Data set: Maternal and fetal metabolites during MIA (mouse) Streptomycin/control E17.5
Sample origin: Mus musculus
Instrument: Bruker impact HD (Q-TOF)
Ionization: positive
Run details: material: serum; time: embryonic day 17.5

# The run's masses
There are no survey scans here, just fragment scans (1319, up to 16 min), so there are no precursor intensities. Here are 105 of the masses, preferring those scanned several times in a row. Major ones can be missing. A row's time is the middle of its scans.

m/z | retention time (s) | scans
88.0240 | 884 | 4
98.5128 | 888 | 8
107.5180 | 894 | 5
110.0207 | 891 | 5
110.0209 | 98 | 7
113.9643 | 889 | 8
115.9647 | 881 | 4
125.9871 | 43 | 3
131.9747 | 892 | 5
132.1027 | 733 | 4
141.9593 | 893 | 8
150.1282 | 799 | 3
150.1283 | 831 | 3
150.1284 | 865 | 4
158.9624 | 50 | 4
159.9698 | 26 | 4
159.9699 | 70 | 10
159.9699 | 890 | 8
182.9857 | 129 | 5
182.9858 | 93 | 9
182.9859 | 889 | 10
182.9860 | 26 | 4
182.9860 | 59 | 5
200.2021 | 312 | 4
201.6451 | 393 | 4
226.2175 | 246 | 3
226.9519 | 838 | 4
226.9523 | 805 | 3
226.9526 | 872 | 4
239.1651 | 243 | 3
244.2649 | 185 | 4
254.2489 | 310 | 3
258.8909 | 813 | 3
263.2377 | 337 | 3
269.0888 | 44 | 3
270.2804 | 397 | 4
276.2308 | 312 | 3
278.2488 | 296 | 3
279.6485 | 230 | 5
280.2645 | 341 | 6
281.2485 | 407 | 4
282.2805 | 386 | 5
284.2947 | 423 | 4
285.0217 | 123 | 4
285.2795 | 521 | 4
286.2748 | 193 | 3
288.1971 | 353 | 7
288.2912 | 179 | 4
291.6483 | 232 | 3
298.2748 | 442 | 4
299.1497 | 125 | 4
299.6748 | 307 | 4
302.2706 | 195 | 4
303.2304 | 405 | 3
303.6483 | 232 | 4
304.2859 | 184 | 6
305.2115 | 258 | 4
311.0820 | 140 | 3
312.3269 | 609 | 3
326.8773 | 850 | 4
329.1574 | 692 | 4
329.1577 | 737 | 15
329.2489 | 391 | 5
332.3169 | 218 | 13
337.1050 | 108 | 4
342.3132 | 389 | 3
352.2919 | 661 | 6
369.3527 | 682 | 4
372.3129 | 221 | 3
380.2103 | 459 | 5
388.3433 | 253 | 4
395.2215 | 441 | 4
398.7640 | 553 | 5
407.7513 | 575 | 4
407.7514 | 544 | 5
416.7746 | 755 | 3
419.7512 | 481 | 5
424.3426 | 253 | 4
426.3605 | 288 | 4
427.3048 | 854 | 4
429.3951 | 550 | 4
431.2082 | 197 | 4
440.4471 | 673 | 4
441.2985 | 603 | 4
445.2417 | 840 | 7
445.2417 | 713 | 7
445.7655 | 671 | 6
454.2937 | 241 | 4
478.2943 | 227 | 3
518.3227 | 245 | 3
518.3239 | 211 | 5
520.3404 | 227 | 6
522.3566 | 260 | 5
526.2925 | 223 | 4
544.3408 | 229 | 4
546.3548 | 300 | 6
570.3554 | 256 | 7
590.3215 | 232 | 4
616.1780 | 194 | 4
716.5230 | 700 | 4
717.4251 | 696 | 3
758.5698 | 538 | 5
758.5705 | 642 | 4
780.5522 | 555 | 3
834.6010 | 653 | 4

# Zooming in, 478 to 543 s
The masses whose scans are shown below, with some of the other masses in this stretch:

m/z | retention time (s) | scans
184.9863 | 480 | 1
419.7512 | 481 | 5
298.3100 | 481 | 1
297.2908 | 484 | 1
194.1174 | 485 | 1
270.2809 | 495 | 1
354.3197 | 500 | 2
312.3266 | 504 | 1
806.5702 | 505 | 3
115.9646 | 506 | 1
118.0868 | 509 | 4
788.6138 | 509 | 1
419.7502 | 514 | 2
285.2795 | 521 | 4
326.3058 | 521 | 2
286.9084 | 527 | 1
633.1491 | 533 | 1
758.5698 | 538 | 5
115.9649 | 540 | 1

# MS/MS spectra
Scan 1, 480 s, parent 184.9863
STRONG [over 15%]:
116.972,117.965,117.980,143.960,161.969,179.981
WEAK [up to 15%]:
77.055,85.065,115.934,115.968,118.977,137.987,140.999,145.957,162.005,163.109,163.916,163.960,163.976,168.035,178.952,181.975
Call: Reads as inorganic or metal-containing ion. Confidence 0.80.

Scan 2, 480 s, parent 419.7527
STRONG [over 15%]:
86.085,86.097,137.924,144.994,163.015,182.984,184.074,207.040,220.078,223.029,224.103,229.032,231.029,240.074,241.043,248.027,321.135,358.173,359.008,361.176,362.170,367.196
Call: No confident match or formula.

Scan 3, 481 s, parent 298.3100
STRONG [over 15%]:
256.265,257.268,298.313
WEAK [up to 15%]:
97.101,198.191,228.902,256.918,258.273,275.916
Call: Precursor loses C3H6 to 256.265. Ranked ion formulas (unconfirmed): C19H40NO+ 0.52. If right, neutral C19H39NO, [M+H]+.

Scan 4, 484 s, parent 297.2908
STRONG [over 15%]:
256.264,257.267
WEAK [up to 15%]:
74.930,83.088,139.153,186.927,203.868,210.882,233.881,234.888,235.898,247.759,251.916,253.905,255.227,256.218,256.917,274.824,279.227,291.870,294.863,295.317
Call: Tentative composition C18H37N2O+. This scan alone may not settle the call. Confidence 0.69.
Peaks: m/z 256.264 C16H34NO+ (loss of C2H3N)

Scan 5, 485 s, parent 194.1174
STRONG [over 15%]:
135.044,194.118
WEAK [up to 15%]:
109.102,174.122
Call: Composition C11H16NO2+; not identified further. Confidence 0.98.
Peaks: m/z 109.102 C8H13+ (loss of C3H3NO2); m/z 135.044 C8H7O2+ (loss of C3H9N); m/z 194.118 C11H16NO2+ (precursor)

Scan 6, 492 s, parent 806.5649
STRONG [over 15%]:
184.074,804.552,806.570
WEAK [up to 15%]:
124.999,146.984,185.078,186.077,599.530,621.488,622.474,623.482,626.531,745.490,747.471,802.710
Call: C46H81NO8P+; most likely C46H80NO8P as [M+H]+. No structure assigned. Confidence 0.91. Likely class: Glycerophospholipids.
Peaks: m/z 146.984 C4H4O4P+; m/z 184.074 C5H15NO4P+; m/z 806.570 C46H81NO8P+ (precursor)

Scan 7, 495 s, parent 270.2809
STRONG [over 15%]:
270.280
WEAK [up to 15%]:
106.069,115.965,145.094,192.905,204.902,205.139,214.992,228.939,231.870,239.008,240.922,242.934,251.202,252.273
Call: Tentative composition C17H36NO+. This scan alone may not settle the call.

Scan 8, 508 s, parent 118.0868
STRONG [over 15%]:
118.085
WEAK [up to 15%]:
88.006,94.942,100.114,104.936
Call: Tentative composition C5H12NO2+.

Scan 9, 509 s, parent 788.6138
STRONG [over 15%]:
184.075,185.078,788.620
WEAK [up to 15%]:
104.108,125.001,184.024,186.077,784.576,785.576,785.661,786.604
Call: PC 36:1, C44H86NO8P, [M+H]+; phosphatidylcholine by its class-specific fragments.
Peaks: m/z 125.001 C2H6O4P+; m/z 788.620 C44H87NO8P+ (precursor)

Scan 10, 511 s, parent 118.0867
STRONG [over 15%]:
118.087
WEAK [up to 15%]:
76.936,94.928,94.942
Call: Tentative composition C5H12NO2+.

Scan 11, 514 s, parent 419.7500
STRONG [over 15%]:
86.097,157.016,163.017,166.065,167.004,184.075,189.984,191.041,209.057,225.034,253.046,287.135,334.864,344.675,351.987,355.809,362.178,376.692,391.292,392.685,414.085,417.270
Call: Unassigned.

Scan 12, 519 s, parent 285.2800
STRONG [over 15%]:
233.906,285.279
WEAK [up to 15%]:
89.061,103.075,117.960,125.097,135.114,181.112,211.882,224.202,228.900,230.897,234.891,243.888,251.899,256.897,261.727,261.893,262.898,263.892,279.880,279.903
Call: Tentative composition C18H37O2+.

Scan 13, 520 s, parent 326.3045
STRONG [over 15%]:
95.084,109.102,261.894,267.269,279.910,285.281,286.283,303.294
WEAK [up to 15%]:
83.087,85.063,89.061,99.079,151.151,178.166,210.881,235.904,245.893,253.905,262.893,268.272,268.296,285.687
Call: Tentative composition C20H40NO2+. Confidence 0.86.
Peaks: m/z 109.102 C8H13+; m/z 267.269 C18H35O+ (loss of C2H5NO); m/z 285.281 C18H37O2+ (loss of C2H3N)

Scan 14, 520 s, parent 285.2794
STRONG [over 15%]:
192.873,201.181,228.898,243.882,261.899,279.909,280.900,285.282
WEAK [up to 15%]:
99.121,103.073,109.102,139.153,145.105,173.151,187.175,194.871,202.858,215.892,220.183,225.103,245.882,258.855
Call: Tentative composition C18H37O2+. Some main peaks are unassigned, so the spectrum may be mixed.

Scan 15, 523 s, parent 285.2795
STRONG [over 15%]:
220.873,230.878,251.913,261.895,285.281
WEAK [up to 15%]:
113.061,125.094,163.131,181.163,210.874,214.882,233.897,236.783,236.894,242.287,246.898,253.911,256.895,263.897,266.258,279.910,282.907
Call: Tentative composition C18H37O2+. Some main peaks are unassigned, so the spectrum may be mixed.

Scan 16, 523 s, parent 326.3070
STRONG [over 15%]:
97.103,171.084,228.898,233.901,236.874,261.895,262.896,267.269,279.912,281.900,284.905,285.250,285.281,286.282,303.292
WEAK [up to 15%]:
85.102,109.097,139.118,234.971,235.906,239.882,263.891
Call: Tentative composition C20H40NO2+. Some main peaks are unassigned, so the spectrum may be mixed.

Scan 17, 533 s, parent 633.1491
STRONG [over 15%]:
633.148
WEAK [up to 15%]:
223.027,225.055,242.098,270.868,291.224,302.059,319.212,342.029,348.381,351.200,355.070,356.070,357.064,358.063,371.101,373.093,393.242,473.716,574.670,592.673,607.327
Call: Tentative composition C27H30NaO16+. Another ion of the same compound would help confirm this.

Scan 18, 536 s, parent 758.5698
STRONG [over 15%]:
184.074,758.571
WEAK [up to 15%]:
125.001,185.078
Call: A weak lead: PC 34:2, C42H80NO8P, [M+H]+. Confidence 0.54.
Peaks: m/z 184.074 C5H15NO4P+; m/z 758.571 C42H81NO8P+ (precursor)

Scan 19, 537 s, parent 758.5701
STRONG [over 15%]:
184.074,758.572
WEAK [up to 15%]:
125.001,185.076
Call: A weak lead: PC 34:2, C42H80NO8P, [M+H]+. Confidence 0.54.
Peaks: m/z 184.074 C5H15NO4P+; m/z 758.572 C42H81NO8P+ (precursor)

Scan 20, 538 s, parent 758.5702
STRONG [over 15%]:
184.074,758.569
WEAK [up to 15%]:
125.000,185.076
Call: A weak lead: PC 34:2, C42H80NO8P, [M+H]+. Confidence 0.54.
Peaks: m/z 125.000 C2H6O4P+; m/z 184.074 C5H15NO4P+; m/z 758.569 C42H81NO8P+ (precursor)

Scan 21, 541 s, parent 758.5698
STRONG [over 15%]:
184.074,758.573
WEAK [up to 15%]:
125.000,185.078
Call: A weak lead: PC 34:2, C42H80NO8P, [M+H]+. Confidence 0.54.
Peaks: m/z 184.074 C5H15NO4P+; m/z 758.573 C42H81NO8P+ (precursor)

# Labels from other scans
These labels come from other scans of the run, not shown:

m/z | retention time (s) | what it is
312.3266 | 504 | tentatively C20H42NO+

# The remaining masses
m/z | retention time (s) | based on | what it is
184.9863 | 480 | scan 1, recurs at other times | probably an inorganic or metal-containing ion (perhaps background, or a peak's tail)
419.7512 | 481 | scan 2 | unlabelled
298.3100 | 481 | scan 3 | unlabelled
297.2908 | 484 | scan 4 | tentatively C18H37N2O+
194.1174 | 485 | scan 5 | C11H16NO2+
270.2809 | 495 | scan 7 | tentatively C17H36NO+
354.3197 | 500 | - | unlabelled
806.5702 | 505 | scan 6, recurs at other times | probably C46H80NO8P [M+H]+ (perhaps background, or a peak's tail)
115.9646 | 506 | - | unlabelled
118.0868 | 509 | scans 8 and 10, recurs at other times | tentatively C5H12NO2+ (perhaps background, or a peak's tail)
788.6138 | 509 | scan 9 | PC 36:1, C44H86NO8P [M+H]+
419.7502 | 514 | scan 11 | unlabelled
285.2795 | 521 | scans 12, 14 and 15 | tentatively C18H37O2+
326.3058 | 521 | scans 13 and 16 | tentatively C20H40NO2+
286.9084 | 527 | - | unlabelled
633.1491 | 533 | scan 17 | tentatively C27H30NaO16+
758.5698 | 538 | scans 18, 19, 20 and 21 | tentatively PC 34:2, C42H80NO8P [M+H]+
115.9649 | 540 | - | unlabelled